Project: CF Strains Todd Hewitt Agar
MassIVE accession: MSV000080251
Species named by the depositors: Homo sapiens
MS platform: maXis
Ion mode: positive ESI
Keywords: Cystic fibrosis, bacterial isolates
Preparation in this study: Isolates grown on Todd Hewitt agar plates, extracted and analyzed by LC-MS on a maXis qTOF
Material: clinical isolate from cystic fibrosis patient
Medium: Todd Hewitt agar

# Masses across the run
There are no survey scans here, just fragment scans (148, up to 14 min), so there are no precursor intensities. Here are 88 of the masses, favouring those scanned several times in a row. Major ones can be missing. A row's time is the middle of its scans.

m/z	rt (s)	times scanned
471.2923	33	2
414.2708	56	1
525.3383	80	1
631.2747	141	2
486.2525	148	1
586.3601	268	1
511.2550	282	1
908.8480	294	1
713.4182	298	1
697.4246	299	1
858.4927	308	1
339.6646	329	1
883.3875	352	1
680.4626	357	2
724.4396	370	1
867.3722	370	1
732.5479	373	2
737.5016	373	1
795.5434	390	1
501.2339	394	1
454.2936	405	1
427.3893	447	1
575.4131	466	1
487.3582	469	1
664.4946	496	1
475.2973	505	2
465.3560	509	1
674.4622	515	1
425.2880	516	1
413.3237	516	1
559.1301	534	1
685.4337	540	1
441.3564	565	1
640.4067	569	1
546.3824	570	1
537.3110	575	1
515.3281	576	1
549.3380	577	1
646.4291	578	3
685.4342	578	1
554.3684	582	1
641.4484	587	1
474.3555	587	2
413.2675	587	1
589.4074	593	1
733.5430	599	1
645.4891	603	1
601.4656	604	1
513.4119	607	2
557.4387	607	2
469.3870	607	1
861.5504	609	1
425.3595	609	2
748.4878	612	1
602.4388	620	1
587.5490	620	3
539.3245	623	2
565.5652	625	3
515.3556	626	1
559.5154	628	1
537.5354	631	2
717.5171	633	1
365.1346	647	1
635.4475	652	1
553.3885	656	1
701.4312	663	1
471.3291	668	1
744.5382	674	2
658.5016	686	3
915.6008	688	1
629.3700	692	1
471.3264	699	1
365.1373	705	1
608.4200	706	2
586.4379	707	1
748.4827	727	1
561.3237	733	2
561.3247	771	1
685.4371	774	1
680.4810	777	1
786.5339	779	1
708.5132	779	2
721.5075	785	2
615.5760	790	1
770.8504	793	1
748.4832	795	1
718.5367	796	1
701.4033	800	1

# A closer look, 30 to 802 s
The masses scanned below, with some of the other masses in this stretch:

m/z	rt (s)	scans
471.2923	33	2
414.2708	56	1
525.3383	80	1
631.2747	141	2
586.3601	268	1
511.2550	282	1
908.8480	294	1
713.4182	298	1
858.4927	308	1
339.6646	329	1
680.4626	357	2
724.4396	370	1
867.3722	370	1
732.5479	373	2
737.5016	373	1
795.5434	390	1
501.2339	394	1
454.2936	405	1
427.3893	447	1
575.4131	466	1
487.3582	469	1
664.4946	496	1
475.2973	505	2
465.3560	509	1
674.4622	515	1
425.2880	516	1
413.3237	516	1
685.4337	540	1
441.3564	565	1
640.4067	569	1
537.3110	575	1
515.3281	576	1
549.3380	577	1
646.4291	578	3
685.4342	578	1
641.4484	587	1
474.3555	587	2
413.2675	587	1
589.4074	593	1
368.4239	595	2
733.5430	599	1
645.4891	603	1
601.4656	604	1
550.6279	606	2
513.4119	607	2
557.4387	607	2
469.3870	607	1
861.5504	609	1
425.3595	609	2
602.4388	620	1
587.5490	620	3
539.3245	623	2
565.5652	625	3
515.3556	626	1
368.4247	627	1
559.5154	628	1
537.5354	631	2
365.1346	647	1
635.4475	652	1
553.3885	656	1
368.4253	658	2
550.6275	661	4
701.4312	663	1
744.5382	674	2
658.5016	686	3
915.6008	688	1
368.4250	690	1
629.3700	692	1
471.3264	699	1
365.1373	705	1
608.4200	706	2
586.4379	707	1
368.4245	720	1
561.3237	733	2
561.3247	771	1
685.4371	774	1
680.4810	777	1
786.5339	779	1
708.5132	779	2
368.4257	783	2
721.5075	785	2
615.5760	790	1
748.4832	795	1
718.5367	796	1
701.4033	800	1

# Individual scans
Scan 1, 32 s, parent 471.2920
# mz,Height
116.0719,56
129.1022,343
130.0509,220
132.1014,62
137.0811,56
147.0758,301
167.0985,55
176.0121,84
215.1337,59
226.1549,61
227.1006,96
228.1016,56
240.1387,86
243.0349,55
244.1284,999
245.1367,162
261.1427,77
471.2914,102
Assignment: Ion C21H39N6O6+, likely [M+H]+ of C21H38N6O6; structure open. A better scan would help confirm this.
Assigned peaks: 471.2914 C21H39N6O6+ precursor; 261.1427 C11H21N2O5+; 244.1284 C10H18N3O4+; 243.0349 C7H7N4O6+; 240.1387 C16H18NO+; 228.1016 C14H14NO2+; 226.1549 C11H20N3O2+; 147.0758 C5H11N2O3+; 132.1014 C6H14NO2+; 129.1022 C6H13N2O+
Possible structures for C21H38N6O6 [M+H]+ (probability): CC(C)C(NC(=O)C(N)CCCCN)C(=O)N1CCCC1C(=O)NC(CCC(N)=O)C(=O)O (in silico), p=0.14; not listed, p=0.86

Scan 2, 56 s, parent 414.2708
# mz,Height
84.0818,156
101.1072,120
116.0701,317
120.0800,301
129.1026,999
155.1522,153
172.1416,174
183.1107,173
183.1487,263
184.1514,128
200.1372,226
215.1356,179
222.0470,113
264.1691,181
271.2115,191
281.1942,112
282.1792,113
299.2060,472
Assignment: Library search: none. Formula: undetermined. Small ions: 129.1026 C6H13N2O+, 116.0701 C5H10NO2+, 101.1072 C5H13N2+, 84.0818 C5H10N+. Possible markers: 84.0818 (lysine or pipecolate immonium).

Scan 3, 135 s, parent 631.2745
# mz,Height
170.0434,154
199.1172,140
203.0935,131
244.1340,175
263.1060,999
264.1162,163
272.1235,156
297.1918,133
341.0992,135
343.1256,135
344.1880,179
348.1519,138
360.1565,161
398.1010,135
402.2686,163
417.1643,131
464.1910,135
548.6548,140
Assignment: Best ion formula, uncertain: C26H43N6O10S+. A better scan would help confirm this.
Assigned peaks: 398.1010 C16H20N3O7S+; 272.1235 C11H18N3O5+; 199.1172 C8H15N4O2+; 170.0434 C7H8NO4+
Possible structures for C26H42N6O10S [M+H]+ (probability): CS(=O)CCC(NC(=O)C1CCCN1C(=O)C(CCC(=O)O)NC(=O)C(CCCCN)NC(=O)C1CCC(=O)N1)C(=O)O (in silico), p=0.12; not listed, p=0.88

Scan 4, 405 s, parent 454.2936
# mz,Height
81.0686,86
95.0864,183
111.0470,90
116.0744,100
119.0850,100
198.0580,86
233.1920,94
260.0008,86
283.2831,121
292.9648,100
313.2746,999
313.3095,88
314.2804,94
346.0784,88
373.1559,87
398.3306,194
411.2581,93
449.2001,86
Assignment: Level 3: LPE 16:0 | C21H44NO7P | [M+H]+. Branching and the place of the chain on the backbone are not determined.
Assigned peaks: 313.3095 C20H41O2+ (loss of CH4NO5P); 313.2746 C19H37O3+ (loss of C2H8NO4P); 119.0850 C9H11+; 95.0864 C7H11+; 81.0686 C6H9+

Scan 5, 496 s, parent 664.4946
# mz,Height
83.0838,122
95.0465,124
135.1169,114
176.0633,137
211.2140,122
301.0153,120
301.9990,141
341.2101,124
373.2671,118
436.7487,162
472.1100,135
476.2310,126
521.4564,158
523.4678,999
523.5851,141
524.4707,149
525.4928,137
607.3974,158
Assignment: [M+H]+ of PE 30:0, C35H70NO8P (rule-based lipid annotation). Only the total of carbons and double bonds is known.
Assigned peaks: 523.4678 C33H63O4+ (loss of C2H8NO4P); 521.4564 C33H61O4+; 135.1169 C10H15+

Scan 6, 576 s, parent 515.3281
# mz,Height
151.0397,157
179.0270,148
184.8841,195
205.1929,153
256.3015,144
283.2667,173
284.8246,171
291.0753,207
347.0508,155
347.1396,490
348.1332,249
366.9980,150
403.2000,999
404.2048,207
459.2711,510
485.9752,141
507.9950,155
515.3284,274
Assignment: Best ion formula, uncertain: C31H48O4P+. A better scan would help confirm this. Some main peaks are unassigned, so the spectrum may be mixed.

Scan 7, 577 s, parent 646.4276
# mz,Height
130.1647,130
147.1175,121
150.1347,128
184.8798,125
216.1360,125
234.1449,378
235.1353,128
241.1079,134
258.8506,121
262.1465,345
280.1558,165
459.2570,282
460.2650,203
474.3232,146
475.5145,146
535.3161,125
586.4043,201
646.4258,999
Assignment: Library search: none. Formula: undetermined. Losses from the precursor: C2H4O2 to 586.4043. Small ions: 147.1175 C11H15+.

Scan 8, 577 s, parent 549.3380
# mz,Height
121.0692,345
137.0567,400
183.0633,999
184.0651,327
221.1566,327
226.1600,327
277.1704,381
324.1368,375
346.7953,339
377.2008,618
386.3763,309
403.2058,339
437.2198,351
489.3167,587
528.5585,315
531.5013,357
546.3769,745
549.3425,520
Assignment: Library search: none. Formula: undetermined. Losses from the precursor: C2H4O2 to 489.3167.

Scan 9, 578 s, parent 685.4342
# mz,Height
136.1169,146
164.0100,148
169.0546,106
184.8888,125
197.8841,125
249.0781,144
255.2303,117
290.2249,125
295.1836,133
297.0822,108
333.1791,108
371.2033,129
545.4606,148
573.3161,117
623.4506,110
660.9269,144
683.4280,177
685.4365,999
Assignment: The ion is C42H63NaO4P+. Another ion of the same compound would help confirm this.

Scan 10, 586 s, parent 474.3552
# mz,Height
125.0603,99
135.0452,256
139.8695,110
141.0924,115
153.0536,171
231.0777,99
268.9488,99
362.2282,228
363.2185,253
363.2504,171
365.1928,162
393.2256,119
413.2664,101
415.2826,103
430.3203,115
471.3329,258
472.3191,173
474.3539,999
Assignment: Best ion formula, uncertain: C29H48NO4+. A better scan would help confirm this.

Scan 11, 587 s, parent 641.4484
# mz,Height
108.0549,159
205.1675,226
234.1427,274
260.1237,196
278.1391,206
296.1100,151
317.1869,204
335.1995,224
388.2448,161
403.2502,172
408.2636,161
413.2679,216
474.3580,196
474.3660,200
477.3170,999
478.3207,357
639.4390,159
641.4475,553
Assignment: Best ion formula, uncertain: C36H62N2NaO6+. Another ion of the same compound would help confirm this.
Assigned peaks: 641.4475 C36H62N2NaO6+ precursor; 474.3580 C29H48NO4+ (loss of C7H14NNaO2); 278.1391 C15H20NO4+; 260.1237 C13H19NNaO3+

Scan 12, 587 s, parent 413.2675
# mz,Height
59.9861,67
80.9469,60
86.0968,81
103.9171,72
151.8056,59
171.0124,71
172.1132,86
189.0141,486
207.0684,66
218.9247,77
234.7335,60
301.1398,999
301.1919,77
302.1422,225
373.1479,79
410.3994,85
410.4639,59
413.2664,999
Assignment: [M+Na]+ of C24H38O4; a weak lead is Dioctyl Phthalate, CCCCCCCCOC(=O)c1ccccc1C(=O)OCCCCCCCC or something close to it. Likely class: Benzene and substituted derivatives.
Assigned peaks: 413.2664 C24H38NaO4+ precursor; 301.1398 C16H22NaO4+ (loss of C8H16); 189.0141 C8H6NaO4+

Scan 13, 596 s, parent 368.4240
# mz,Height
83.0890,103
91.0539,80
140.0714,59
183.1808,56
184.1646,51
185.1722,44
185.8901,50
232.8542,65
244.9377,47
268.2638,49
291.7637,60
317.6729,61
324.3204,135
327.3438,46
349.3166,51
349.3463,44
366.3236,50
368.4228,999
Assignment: Best ion formula, uncertain: C25H54N+. A better scan would help confirm this.

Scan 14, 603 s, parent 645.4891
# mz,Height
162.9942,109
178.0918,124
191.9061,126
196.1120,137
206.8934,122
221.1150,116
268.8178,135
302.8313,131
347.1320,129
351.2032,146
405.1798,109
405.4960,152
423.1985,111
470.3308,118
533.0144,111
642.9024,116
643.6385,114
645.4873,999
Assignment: Best ion formula, uncertain: C34H70NaO9+. Another ion of the same compound would help confirm this. Some main peaks are unassigned, so the spectrum may be mixed.

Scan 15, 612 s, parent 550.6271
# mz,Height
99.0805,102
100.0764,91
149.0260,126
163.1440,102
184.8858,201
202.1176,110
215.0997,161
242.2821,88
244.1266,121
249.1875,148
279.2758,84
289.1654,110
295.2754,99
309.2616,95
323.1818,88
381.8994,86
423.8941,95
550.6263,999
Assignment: Best ion formula, uncertain: C38H80N+.

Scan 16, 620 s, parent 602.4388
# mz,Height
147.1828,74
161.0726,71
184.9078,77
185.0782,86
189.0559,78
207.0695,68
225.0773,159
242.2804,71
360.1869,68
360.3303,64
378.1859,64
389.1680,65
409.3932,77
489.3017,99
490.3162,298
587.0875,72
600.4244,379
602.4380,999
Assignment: Best ion formula, uncertain: C34H61NNaO6+. A better scan would help confirm this.

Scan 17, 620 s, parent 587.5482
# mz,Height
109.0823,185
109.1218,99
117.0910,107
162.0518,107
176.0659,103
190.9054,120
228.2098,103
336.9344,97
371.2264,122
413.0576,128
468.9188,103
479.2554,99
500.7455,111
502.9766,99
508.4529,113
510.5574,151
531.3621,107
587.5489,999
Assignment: Best ion formula, uncertain: C36H72N2NaO2+. Another ion of the same compound would help confirm this.

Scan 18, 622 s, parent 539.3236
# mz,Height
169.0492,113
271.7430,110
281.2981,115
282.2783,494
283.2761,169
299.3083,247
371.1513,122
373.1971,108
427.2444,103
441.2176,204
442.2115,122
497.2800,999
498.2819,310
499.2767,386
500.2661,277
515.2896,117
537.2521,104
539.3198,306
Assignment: The ion is C31H49NaO4P+. Another ion of the same compound would help confirm this. Some main peaks are unassigned, so the spectrum may be mixed.

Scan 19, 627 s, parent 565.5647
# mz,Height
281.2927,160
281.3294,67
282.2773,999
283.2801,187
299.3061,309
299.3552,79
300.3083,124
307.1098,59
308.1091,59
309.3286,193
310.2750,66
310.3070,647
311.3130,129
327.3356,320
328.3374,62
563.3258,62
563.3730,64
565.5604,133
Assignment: Best ion formula, uncertain: C36H73N2O2+. A better scan would help confirm this.
Assigned peaks: 565.5604 C36H73N2O2+ precursor; 327.3356 C20H43N2O+; 310.3070 C20H40NO+; 310.2750 C19H36NO2+; 299.3061 C18H39N2O+; 282.2773 C18H36NO+; 281.2927 C18H37N2+
Possible structures for C36H72N2O2 [M+H]+ (probability): N-[2-(hexadecanoylamino)ethyl]octadecanamide, CCCCCCCCCCCCCCCCCC(=O)NCCNC(=O)CCCCCCCCCCCCCCC, p=0.15; N-[4-(hexadecanoylamino)butyl]hexadecanamide, CCCCCCCCCCCCCCCC(=O)NCCCCNC(=O)CCCCCCCCCCCCCCC, p=0.08; not listed, p=0.77

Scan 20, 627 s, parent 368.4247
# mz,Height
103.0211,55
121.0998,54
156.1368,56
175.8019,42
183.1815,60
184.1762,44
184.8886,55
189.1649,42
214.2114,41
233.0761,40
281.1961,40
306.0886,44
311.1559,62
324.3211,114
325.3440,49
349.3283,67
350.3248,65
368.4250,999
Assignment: Best ion formula, uncertain: C25H54N+. A better scan would help confirm this.

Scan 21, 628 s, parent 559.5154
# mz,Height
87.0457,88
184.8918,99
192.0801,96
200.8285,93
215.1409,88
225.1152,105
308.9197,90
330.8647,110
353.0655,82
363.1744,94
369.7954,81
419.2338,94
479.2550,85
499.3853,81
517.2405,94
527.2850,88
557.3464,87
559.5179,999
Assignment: Best ion formula, uncertain: C34H68N2NaO2+. Another ion of the same compound would help confirm this.

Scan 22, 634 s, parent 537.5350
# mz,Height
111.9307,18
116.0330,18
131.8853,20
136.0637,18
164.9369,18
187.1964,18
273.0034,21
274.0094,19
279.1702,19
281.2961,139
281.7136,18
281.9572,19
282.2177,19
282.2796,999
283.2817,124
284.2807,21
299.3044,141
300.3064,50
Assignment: Ion C34H69N2O2+, likely [M+H]+ of C34H68N2O2; structure open. A better scan would help confirm this.
Assigned peaks: 299.3044 C18H39N2O+; 282.2796 C18H36NO+; 281.2961 C18H37N2+
Possible structures for C34H68N2O2 [M+H]+ (probability): N-[2-(hexadecanoylamino)ethyl]hexadecanamide, CCCCCCCCCCCCCCCC(=O)NCCNC(=O)CCCCCCCCCCCCCCC, p=0.28; 2-hexyl-N-[2-(2-hexyldecanoylamino)ethyl]decanamide, CCCCCCCCC(CCCCCC)C(=O)NCCNC(=O)C(CCCCCC)CCCCCCCC, p=0.03; not listed, p=0.69

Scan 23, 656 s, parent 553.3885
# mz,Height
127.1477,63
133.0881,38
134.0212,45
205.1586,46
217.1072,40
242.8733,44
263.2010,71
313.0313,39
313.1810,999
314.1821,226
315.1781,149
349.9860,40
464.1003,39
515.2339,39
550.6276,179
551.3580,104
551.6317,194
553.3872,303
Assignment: Best ion formula, uncertain: C30H58NaO5S+.
Assigned peaks: 553.3872 C30H58NaO5S+ precursor; 217.1072 C10H17O5+; 205.1586 C14H21O+; 127.1477 C9H19+
Possible structures for C30H58O5S [M+Na]+ (probability): Didodecyl 3,3'-sulphinylbispropionate, CCCCCCCCCCCCOC(=O)CC[S+]([O-])CCC(=O)OCCCCCCCCCCCC, p=0.48; not listed, p=0.52

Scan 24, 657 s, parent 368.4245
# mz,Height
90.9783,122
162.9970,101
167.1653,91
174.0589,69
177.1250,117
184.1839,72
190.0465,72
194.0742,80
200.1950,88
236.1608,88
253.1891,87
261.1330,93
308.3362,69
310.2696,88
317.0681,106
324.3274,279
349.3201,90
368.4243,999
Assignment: Best ion formula, uncertain: C25H54N+.

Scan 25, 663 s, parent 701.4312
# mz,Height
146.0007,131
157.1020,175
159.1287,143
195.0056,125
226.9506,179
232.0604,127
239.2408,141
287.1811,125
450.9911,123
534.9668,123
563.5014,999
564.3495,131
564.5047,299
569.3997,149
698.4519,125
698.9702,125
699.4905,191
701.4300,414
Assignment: Best ion formula, uncertain: C40H61O10+. A better scan would help confirm this. Some main peaks are unassigned, so the spectrum may be mixed.

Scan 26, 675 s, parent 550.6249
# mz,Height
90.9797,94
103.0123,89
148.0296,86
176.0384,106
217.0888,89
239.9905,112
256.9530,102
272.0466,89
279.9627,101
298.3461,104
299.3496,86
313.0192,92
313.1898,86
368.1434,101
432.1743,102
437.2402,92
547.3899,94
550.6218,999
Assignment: Best ion formula, uncertain: C38H80N+. A better scan would help confirm this.

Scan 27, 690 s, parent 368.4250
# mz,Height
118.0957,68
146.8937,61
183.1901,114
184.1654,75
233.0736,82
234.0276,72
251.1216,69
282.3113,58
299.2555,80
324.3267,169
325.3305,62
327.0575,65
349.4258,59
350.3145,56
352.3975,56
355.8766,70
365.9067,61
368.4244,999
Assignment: Best ion formula, uncertain: C25H54N+. A better scan would help confirm this.

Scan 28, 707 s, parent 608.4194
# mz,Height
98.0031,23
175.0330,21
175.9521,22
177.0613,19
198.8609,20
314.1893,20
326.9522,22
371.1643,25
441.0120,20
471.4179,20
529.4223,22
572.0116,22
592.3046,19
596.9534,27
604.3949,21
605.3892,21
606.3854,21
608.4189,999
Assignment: Best ion formula, uncertain: C38H55N3NaO2+. Another ion of the same compound would help confirm this.

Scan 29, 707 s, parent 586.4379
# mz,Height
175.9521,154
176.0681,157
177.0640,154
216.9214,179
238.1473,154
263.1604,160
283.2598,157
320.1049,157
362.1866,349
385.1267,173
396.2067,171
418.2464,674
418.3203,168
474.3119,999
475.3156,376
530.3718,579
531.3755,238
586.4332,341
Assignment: Best ion formula, uncertain: C38H56N3O2+. A better scan would help confirm this.
Assigned peaks: 586.4332 C38H56N3O2+ precursor; 530.3718 C34H48N3O2+ (loss of C4H8); 474.3119 C30H40N3O2+ (loss of C8H16); 418.3203 C28H40N3+ (loss of C10H16O2); 418.2464 C26H32N3O2+ (loss of C12H24); 362.1866 C22H24N3O2+; 177.0640 C9H9N2O2+

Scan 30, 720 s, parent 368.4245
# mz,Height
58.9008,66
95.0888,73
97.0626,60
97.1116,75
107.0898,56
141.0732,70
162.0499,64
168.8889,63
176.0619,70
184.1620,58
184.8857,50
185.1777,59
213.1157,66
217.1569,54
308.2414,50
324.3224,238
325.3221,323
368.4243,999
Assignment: Best ion formula, uncertain: C25H54N+. A better scan would help confirm this.

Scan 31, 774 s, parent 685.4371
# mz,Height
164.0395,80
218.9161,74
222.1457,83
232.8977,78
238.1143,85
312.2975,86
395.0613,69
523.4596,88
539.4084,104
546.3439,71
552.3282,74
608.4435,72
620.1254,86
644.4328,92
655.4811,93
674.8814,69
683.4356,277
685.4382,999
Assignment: Best ion formula, uncertain: C42H63NaO4P+. Another ion of the same compound would help confirm this.

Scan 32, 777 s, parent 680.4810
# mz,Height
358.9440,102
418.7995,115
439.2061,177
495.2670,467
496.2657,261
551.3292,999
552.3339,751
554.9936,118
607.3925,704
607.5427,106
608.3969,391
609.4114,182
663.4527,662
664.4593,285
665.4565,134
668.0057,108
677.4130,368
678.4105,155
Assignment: Likely Tris(2,4-di-tert-butylphenyl)phosphate, CC(C)(C)c1ccc(OP(=O)(Oc2ccc(C(C)(C)C)cc2C(C)(C)C)Oc2ccc(C(C)(C)C)cc2C(C)(C)C)c(C(C)(C)C)c1 (C42H63O4P, [M+NH4]+). Likely class: Organic phosphoric acids and derivatives.
Assigned peaks: 663.4527 C42H64O4P+ (loss of NH3); 607.3925 C38H56O4P+ (loss of C4H11N); 551.3292 C34H48O4P+ (loss of C8H19N); 495.2670 C30H40O4P+ (loss of C12H27N)
Possible structures for C42H63O4P [M+NH4]+ (probability): Tris(2,4-di-tert-butylphenyl)phosphate, CC(C)(C)c1ccc(OP(=O)(Oc2ccc(C(C)(C)C)cc2C(C)(C)C)Oc2ccc(C(C)(C)C)cc2C(C)(C)C)c(C(C)(C)C)c1, p=0.81; not listed, p=0.19

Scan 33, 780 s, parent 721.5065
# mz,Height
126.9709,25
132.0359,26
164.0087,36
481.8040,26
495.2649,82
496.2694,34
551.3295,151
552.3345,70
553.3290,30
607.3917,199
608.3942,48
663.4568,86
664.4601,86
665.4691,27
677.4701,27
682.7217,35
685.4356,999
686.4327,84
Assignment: Best ion formula, uncertain: C44H70N2O4P+. Another ion of the same compound would help confirm this. Some main peaks are unassigned, so the spectrum may be mixed.

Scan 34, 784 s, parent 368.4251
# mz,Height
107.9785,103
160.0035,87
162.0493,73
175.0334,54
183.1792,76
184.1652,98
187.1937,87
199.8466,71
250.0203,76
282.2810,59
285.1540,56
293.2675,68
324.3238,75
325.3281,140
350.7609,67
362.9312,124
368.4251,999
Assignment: Best ion formula, uncertain: C25H54N+. A better scan would help confirm this.

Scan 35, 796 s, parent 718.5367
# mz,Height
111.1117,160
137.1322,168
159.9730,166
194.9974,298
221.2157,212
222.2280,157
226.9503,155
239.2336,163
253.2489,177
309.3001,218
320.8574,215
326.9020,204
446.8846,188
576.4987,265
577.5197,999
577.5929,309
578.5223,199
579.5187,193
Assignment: Lipid: PE 34:1 (C39H76NO8P, [M+H]+). Sum composition; the individual chains are not resolved.
Assigned peaks: 577.5197 C37H69O4+ (loss of C2H8NO4P); 576.4987 C36H66NO4+; 137.1322 C10H17+

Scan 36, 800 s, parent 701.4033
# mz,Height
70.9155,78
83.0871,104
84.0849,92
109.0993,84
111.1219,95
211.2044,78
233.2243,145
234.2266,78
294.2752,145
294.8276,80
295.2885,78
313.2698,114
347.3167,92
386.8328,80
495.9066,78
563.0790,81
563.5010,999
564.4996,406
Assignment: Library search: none. Formula: undetermined.

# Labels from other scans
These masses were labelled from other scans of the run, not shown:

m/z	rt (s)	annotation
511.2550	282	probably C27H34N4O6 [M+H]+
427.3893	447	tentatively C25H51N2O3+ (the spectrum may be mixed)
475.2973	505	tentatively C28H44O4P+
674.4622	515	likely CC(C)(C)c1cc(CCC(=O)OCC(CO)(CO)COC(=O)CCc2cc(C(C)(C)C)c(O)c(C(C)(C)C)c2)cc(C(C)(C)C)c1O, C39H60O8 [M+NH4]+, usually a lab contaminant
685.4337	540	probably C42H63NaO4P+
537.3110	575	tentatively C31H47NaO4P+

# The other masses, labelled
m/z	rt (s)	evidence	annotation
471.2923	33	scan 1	probably C21H38N6O6 [M+H]+
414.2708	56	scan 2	unassigned
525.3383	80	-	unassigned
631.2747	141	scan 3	tentatively C26H43N6O10S+
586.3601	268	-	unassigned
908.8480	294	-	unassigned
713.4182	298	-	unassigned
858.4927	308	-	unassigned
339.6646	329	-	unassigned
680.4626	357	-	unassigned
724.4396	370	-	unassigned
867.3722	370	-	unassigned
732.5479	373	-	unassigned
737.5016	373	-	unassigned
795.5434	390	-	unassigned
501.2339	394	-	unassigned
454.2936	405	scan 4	LPE 16:0, C21H44NO7P [M+H]+
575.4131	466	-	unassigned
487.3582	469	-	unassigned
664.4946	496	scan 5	PE 30:0, C35H70NO8P [M+H]+
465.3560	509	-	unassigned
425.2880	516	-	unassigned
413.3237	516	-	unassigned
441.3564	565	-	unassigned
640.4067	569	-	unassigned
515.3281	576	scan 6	tentatively C31H48O4P+ (the spectrum may be mixed)
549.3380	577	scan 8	unassigned
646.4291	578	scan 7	unassigned
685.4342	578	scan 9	probably C42H63NaO4P+
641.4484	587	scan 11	tentatively C36H62N2NaO6+
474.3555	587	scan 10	tentatively C29H48NO4+
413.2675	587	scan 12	tentatively Dioctyl Phthalate or an isomer, C24H38O4 [M+Na]+, usually a lab contaminant
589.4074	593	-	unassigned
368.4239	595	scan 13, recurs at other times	tentatively C25H54N+ (perhaps background, or a peak's tail)
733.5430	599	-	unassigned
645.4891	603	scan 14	tentatively C34H70NaO9+ (the spectrum may be mixed), in a PEG-type series, so probably a contaminant
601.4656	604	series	likely an ethoxylated polymer, one of a series 44.026 Da apart in neutral mass
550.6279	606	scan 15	tentatively C38H80N+
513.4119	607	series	likely an ethoxylated polymer, one of a series 44.026 Da apart in neutral mass
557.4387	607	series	likely an ethoxylated polymer, one of a series 44.026 Da apart in neutral mass
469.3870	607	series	likely an ethoxylated polymer, one of a series 44.026 Da apart in neutral mass
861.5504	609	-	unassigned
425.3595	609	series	likely an ethoxylated polymer, one of a series 44.026 Da apart in neutral mass
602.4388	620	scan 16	tentatively C34H61NNaO6+
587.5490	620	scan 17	tentatively C36H72N2NaO2+
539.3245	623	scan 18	probably C31H49NaO4P+ (the spectrum may be mixed)
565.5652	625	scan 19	tentatively C36H73N2O2+
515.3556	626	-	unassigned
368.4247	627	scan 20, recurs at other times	tentatively C25H54N+ (perhaps background, or a peak's tail)
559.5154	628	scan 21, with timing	probably [M+Na]+ of the molecule that gives 537.5354 (C34H68N2O2)
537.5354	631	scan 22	probably C34H68N2O2 [M+H]+
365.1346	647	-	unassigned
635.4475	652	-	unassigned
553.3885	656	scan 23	tentatively C30H58NaO5S+
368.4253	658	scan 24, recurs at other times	tentatively C25H54N+ (perhaps background, or a peak's tail)
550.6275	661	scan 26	tentatively C38H80N+
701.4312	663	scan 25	tentatively C40H61O10+ (the spectrum may be mixed)
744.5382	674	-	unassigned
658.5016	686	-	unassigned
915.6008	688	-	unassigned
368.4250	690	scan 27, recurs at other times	tentatively C25H54N+ (perhaps background, or a peak's tail)
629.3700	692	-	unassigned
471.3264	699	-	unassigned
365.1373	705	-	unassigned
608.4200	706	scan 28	tentatively C38H55N3NaO2+
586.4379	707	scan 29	tentatively C38H56N3O2+
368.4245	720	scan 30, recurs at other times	tentatively C25H54N+ (perhaps background, or a peak's tail)
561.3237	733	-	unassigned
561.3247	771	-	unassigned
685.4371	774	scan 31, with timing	probably [M+Na]+ of the molecule that gives 680.4810 (likely Tris(2,4-di-tert-butylphenyl)phosphate), usually a lab contaminant
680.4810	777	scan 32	likely Tris(2,4-di-tert-butylphenyl)phosphate, C42H63O4P [M+NH4]+, usually a lab contaminant
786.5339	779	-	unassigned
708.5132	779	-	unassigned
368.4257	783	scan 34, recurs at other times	tentatively C25H54N+ (perhaps background, or a peak's tail)
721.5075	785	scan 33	tentatively C44H70N2O4P+ (the spectrum may be mixed)
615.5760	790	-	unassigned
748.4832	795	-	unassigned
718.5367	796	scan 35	PE 34:1, C39H76NO8P [M+H]+
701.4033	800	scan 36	unassigned

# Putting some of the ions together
- At 631 s, 2 masses probably come from one molecule, C34H68N2O2: 537.5354 [M+H]+ and 559.5154 [M+Na]+.
- At 777 s, 2 masses probably come from one molecule, likely Tris(2,4-di-tert-butylphenyl)phosphate (C42H63O4P), usually a lab contaminant: 680.4810 [M+NH4]+ and 685.4371 [M+Na]+.